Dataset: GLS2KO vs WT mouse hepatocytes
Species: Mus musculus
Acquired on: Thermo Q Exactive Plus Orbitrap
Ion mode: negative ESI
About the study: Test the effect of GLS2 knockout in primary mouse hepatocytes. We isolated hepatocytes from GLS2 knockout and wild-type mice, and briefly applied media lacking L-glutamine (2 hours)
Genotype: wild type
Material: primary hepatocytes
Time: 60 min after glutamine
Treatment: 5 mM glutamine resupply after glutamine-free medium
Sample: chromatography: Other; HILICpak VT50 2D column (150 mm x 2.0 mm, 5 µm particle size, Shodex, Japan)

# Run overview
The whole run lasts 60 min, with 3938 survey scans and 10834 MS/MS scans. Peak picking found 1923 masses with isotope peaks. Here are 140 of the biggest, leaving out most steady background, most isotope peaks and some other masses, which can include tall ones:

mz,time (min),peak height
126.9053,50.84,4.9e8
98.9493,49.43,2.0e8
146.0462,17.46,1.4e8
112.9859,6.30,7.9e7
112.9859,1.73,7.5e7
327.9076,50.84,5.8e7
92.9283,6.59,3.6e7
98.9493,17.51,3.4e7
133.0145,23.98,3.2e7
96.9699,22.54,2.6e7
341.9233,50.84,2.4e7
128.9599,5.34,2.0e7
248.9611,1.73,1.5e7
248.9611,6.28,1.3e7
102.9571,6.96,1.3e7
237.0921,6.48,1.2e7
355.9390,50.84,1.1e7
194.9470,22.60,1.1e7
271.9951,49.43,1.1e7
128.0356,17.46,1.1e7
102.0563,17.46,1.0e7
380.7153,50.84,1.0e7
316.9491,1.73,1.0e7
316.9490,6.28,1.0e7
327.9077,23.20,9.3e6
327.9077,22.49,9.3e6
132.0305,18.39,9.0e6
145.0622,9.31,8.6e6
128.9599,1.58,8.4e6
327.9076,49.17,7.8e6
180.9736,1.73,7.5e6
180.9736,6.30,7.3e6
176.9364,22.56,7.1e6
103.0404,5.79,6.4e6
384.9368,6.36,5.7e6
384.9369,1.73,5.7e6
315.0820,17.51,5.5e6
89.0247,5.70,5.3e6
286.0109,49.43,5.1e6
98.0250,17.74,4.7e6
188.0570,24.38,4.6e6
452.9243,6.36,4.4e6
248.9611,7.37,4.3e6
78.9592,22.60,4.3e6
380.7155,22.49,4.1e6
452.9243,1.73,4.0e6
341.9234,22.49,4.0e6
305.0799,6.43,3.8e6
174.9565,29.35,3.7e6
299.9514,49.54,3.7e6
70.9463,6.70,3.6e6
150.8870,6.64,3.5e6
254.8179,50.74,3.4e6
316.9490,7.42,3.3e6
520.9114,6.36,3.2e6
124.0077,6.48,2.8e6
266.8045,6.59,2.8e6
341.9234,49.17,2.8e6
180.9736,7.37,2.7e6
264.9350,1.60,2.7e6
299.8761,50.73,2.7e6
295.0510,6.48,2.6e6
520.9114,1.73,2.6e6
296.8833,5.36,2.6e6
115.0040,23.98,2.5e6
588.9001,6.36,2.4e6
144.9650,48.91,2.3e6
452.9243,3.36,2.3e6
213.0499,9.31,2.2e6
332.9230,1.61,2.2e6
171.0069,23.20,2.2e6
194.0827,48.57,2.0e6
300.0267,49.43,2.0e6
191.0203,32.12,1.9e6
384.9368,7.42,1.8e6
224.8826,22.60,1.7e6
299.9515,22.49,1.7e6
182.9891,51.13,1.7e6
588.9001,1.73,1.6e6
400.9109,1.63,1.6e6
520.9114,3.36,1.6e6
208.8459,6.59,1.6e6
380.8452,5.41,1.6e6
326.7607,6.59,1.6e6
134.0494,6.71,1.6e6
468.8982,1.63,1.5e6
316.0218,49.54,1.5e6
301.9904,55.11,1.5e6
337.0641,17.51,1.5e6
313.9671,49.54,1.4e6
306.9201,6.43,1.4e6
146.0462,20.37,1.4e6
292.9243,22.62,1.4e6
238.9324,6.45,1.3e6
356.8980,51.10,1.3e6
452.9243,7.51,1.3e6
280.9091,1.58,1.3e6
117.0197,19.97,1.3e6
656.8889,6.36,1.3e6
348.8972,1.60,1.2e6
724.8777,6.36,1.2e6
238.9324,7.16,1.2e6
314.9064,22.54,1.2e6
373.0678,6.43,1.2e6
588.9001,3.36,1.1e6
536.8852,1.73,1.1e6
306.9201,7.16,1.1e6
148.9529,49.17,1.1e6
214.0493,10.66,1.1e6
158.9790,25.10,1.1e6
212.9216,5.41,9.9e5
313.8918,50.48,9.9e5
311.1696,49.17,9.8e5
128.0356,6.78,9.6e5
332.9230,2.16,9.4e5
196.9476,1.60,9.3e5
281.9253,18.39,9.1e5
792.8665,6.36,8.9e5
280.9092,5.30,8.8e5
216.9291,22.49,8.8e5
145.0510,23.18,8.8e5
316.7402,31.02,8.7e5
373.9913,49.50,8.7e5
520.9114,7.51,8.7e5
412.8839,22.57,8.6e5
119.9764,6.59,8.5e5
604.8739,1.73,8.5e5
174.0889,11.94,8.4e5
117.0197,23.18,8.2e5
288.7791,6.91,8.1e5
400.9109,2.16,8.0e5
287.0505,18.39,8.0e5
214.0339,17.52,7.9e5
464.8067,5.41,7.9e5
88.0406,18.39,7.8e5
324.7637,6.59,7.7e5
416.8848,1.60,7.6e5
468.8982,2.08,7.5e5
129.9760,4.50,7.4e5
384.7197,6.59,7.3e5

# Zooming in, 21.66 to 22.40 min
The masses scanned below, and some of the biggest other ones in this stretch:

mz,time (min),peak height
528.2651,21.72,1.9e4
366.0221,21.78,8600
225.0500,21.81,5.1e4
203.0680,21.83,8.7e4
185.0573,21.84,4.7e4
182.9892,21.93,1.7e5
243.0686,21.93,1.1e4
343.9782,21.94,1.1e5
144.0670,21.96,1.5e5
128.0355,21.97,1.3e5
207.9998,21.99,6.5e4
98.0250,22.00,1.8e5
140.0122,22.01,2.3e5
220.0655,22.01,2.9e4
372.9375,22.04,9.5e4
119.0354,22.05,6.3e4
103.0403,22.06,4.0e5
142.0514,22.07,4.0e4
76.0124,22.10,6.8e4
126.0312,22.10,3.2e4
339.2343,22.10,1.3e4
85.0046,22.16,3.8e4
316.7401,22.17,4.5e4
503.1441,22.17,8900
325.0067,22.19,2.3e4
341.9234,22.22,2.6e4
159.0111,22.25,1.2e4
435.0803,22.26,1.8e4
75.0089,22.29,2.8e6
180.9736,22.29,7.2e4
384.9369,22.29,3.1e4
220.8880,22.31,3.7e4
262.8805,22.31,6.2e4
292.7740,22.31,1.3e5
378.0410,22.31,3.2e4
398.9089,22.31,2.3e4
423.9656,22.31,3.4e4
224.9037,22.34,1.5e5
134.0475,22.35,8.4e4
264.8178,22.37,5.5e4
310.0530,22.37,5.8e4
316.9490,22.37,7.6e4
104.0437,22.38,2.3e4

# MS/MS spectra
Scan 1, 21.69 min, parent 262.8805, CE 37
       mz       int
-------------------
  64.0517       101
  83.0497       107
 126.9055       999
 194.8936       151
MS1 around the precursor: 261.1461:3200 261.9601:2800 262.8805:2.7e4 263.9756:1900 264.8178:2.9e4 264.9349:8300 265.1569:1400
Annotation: Likely inorganic or metal-containing ion.

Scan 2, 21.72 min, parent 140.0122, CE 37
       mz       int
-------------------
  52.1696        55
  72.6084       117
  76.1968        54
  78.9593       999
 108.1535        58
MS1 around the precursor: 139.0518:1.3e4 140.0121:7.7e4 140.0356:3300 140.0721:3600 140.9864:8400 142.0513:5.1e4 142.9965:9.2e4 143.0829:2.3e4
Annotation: Likely formula C2H8NO4P ([M-H]-, ion C2H7NO4P-). Class: Organic phosphoric acids and derivatives. A better scan would help confirm this.
Candidates for C2H8NO4P [M-H]-, with the chance of each:
  39% Ethanolamine phosphate, NCCOP(=O)(O)O
  4% [methoxy(methyl)amino]phosphonic acid, CON(C)P(=O)(O)O
  3% aminomethoxymethylphosphonic acid, NCOCP(=O)(O)O
  54% not listed
Assigned peaks:
  78.9593 O3P- loss of C2H7NO

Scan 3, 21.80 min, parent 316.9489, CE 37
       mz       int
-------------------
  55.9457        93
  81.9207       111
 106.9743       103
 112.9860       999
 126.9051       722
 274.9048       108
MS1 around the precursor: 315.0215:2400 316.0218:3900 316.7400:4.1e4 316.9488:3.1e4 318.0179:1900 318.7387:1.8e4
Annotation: Likely inorganic or metal-containing ion. The spectrum may be mixed.

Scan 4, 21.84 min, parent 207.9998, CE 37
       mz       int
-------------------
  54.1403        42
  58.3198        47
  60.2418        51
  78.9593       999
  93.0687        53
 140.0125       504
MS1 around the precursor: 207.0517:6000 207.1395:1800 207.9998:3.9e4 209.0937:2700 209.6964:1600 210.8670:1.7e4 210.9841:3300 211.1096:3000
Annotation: Elutes with scan 2, and together they fit one molecule, C2H8NO4P, as [M-H]- there and [M-H+HCOONa]- here. The ion is then C3H8NNaO6P-.
Assigned peaks:
  140.0125 C2H7NO4P- loss of CHNaO2
  78.9593 O3P- loss of C3H8NNaO3

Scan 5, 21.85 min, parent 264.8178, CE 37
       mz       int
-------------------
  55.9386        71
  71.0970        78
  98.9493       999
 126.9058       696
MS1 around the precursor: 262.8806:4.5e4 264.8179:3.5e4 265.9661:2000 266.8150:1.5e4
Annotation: Likely inorganic or metal-containing ion.

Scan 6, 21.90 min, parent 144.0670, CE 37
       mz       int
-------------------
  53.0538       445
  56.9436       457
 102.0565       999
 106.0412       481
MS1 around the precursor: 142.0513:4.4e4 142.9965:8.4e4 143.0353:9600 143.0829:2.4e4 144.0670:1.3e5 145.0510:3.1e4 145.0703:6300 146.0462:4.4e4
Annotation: Likely formula C6H11NO3 ([M-H]-, ion C6H10NO3-). Much of the strong signal is not assigned to this ion.

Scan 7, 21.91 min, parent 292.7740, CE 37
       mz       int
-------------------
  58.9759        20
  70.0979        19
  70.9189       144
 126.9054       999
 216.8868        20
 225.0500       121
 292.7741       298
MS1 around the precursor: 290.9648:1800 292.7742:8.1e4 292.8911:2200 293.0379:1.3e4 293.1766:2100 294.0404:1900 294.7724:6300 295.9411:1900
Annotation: Likely inorganic or metal-containing ion.

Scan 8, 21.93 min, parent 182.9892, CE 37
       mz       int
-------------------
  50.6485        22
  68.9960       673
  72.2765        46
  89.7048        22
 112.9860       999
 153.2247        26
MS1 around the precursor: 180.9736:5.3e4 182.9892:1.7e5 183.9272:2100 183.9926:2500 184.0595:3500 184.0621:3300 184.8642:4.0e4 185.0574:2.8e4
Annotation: Ion formula C3HF6O2-; adduct and structure open. Class: Organooxygen compounds.
Assigned peaks:
  112.9860 C2F3O2- loss of CHF3
  68.9960 CF3- loss of C2HF3O2

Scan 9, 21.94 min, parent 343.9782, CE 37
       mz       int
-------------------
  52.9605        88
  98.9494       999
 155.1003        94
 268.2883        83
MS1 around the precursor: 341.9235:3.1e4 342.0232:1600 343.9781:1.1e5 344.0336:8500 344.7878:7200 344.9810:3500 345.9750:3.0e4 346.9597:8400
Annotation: Likely inorganic or metal-containing ion.

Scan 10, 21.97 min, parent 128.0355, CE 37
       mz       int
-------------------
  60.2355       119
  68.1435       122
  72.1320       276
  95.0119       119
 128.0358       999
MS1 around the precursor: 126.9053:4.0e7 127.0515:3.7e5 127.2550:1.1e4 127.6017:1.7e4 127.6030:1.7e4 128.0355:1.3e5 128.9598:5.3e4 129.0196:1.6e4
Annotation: Ion formula C5H6NO3-; adduct and structure open. A better scan would help confirm this.

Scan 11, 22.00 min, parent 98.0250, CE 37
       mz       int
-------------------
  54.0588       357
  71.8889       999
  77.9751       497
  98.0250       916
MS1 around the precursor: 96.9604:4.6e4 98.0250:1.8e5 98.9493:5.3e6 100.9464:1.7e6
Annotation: Ion formula C4H4NO2-; adduct and structure open. Much of the strong signal is not assigned to this ion.

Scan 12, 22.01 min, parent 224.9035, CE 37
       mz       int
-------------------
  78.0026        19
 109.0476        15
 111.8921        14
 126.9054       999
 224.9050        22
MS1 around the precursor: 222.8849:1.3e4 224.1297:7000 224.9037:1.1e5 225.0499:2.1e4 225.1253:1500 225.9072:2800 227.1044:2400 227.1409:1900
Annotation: Likely inorganic or metal-containing ion.

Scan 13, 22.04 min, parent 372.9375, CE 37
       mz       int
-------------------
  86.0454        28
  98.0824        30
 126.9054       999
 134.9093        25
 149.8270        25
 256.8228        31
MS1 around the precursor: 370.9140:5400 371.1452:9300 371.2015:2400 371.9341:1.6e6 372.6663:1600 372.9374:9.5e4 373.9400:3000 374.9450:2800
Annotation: Likely inorganic or metal-containing ion.

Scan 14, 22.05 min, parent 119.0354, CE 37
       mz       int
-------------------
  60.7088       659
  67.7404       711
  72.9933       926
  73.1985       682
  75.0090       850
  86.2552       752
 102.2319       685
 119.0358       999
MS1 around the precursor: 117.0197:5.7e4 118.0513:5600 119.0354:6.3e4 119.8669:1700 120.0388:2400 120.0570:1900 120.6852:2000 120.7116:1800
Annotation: Ion formula C4H7O4-; adduct and structure open. Much of the strong signal is not assigned to this ion.

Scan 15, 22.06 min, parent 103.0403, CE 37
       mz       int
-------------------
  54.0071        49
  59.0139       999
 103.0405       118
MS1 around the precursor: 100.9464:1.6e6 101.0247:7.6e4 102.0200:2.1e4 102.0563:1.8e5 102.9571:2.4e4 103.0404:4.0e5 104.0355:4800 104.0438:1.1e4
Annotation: Ion formula C4H7O3-; adduct and structure open. A better scan would help confirm this.
Assigned peaks:
  103.0405 C4H7O3- (precursor)
  59.0139 C2H3O2- loss of C2H4O

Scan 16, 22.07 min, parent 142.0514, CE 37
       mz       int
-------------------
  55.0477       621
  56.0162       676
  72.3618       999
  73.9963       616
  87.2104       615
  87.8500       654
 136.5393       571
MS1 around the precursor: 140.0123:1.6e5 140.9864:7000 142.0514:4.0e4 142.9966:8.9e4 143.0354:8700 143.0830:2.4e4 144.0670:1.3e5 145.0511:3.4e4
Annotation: Likely formula C6H9NO3 ([M-H]-, ion C6H8NO3-). Much of the strong signal is not assigned to this ion.

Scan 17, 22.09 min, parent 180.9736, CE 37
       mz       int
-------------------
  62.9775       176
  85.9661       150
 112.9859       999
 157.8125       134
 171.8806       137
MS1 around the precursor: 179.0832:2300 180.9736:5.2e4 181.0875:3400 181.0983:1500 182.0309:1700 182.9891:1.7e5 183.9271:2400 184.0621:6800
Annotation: Likely inorganic or metal-containing ion.

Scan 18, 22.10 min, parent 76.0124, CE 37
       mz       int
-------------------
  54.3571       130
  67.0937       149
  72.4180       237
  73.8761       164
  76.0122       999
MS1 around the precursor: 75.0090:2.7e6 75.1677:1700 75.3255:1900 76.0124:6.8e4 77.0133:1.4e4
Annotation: Ion formula C2H3O3-; adduct and structure open. What was isolated is the M+1 isotope of that ion.

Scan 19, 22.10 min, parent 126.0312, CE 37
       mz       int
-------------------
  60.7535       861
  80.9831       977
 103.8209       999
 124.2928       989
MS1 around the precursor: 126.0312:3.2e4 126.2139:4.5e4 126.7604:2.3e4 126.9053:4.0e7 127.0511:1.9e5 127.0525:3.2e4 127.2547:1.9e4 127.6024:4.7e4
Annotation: Ion formula C4H4N3O2-; adduct and structure open. A better scan would help confirm this. Much of the strong signal is not assigned to this ion. The spectrum may be mixed.

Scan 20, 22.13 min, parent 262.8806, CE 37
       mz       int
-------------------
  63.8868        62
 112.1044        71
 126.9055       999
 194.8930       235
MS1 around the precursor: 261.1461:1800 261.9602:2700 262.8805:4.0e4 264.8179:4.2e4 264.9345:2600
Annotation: Likely inorganic or metal-containing ion. A better scan would help confirm this.

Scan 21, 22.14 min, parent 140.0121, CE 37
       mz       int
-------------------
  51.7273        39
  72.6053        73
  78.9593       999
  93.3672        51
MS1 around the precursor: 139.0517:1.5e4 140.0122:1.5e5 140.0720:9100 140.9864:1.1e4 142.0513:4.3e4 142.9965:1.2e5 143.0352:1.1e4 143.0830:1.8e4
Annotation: Likely formula C2H8NO4P ([M-H]-, ion C2H7NO4P-). Class: Organic phosphoric acids and derivatives. A better scan would help confirm this.
Candidates for C2H8NO4P [M-H]-, with the chance of each:
  37% Ethanolamine phosphate, NCCOP(=O)(O)O
  5% [methoxy(methyl)amino]phosphonic acid, CON(C)P(=O)(O)O
  3% 2-(hydroxyamino)ethylphosphonic acid, O=P(O)(O)CCNO
  3% 1-aminoethyl dihydrogen phosphate, CC(N)OP(=O)(O)O
  52% not listed
Assigned peaks:
  78.9593 O3P- loss of C2H7NO

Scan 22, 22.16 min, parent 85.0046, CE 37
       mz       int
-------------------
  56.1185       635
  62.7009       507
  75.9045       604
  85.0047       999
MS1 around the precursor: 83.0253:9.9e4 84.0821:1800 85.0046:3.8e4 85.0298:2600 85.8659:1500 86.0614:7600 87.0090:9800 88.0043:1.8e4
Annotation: Ion formula C2HN2O2-; adduct and structure open. A better scan would help confirm this. Much of the strong signal is not assigned to this ion.

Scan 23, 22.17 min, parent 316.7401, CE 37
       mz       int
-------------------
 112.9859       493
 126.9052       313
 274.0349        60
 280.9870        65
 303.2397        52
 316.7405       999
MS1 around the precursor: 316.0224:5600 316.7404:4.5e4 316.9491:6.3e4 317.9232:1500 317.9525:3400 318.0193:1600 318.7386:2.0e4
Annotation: Likely inorganic or metal-containing ion. The spectrum may be mixed.

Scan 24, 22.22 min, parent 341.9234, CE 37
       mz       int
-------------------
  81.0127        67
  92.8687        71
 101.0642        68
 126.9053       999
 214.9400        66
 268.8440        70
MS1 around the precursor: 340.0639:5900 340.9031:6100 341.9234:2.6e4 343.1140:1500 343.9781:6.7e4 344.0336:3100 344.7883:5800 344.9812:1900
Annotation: Likely inorganic or metal-containing ion.

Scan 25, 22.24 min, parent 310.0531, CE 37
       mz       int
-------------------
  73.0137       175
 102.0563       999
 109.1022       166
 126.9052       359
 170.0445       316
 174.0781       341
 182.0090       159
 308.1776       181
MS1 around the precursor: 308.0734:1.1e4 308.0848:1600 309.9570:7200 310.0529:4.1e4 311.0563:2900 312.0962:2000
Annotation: No formula scored well. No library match.

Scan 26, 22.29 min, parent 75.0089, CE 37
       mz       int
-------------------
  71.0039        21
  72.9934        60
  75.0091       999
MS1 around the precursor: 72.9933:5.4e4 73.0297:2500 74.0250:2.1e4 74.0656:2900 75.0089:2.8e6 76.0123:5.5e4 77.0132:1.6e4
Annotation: Ion formula C2H3O3-; adduct and structure open. A better scan would help confirm this.

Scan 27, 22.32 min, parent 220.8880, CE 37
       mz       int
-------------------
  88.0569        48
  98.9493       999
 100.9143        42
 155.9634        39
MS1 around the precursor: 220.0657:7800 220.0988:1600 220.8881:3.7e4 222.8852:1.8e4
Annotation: Likely inorganic or metal-containing ion.

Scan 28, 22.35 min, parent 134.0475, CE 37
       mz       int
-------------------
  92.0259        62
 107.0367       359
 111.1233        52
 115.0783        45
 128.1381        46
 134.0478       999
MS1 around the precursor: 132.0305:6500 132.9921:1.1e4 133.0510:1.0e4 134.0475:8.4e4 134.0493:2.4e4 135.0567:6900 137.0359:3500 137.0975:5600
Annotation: [M-H]- of C5H5N5, probably Adenine, Nc1nc[nH]c2ncnc1-2.
Candidates for C5H5N5 [M-H]-, with the chance of each:
  76% Adenine, Nc1nc[nH]c2ncnc1-2
  5% 1H-Pyrazolo[3,4-d]pyrimidin-4-amine, Nc1ncnc2[nH]ncc12
  4% 1,6-dihydroimidazo[4,5-e][1,2,4]triazepine, C1=NNC=Nc2nc[nH]c21
  15% not listed
Assigned peaks:
  134.0478 C5H4N5- (precursor)
  107.0367 C4H3N4- loss of HCN
  92.0259 C4H2N3- loss of CH2N2

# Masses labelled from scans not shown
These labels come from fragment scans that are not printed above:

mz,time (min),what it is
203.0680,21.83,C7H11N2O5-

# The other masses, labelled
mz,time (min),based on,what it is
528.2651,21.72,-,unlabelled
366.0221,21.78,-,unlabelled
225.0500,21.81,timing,probably [M+Na-2H]- of the molecule that gives 203.0680 (C7H12N2O5)
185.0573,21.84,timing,probably [M-H-H2O]- of the molecule that gives 203.0680 (C7H12N2O5)
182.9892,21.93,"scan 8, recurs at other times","C3HF6O2- (perhaps background, or a peak's tail)"
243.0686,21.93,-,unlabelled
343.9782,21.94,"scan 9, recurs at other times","probably an inorganic or metal-containing ion (perhaps background, or a peak's tail)"
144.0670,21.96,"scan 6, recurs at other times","probably C6H11NO3 [M-H]- (the spectrum may be mixed) (perhaps background, or a peak's tail)"
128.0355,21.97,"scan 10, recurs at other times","probably C5H6NO3- (perhaps background, or a peak's tail)"
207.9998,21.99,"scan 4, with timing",probably [M-H+HCOONa]- of the molecule that gives 140.0122 (C2H8NO4P)
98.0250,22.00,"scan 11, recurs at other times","probably C4H4NO2- (the spectrum may be mixed) (perhaps background, or a peak's tail)"
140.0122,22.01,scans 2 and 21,probably C2H8NO4P [M-H]-
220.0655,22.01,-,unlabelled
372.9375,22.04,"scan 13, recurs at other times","probably an inorganic or metal-containing ion (perhaps background, or a peak's tail)"
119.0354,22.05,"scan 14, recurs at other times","probably C4H7O4- (the spectrum may be mixed) (perhaps background, or a peak's tail)"
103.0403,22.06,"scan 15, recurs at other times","probably C4H7O3- (perhaps background, or a peak's tail)"
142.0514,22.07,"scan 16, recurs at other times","probably C6H9NO3 [M-H]- (the spectrum may be mixed) (perhaps background, or a peak's tail)"
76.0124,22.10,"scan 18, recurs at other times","perhaps an isotope peak of C2H3O3- (perhaps background, or a peak's tail)"
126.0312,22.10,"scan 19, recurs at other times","probably C4H4N3O2- (the spectrum may be mixed) (perhaps background, or a peak's tail)"
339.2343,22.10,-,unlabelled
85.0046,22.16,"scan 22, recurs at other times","probably C2HN2O2- (the spectrum may be mixed) (perhaps background, or a peak's tail)"
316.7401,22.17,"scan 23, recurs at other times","probably an inorganic or metal-containing ion (perhaps background, or a peak's tail)"
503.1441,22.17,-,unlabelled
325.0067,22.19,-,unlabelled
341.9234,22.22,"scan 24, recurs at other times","probably an inorganic or metal-containing ion (perhaps background, or a peak's tail)"
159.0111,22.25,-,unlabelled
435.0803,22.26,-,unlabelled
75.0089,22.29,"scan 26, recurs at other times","probably C2H3O3- (perhaps background, or a peak's tail)"
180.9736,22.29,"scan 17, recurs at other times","probably an inorganic or metal-containing ion (perhaps background, or a peak's tail)"
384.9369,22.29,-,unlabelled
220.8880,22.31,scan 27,probably an inorganic or metal-containing ion
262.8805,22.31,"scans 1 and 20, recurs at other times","probably an inorganic or metal-containing ion (perhaps background, or a peak's tail)"
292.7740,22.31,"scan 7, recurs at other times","probably an inorganic or metal-containing ion (perhaps background, or a peak's tail)"
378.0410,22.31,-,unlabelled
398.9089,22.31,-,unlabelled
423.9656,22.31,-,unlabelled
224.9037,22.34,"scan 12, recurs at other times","probably an inorganic or metal-containing ion (perhaps background, or a peak's tail)"
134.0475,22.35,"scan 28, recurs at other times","likely Adenine, C5H5N5 [M-H]- (perhaps background, or a peak's tail)"
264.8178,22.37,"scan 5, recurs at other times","probably an inorganic or metal-containing ion (perhaps background, or a peak's tail)"
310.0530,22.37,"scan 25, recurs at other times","unlabelled (perhaps background, or a peak's tail)"
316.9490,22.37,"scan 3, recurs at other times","probably an inorganic or metal-containing ion (perhaps background, or a peak's tail)"
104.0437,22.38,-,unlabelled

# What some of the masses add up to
- At 21.83 min, 3 masses probably come from one molecule, C7H12N2O5: 203.0680 [M-H]-, 225.0500 [M+Na-2H]- and 185.0573 [M-H-H2O]-.
- At 22.01 min, 2 masses probably come from one molecule, C2H8NO4P: 140.0122 [M-H]- and 207.9998 [M-H+HCOONa]-.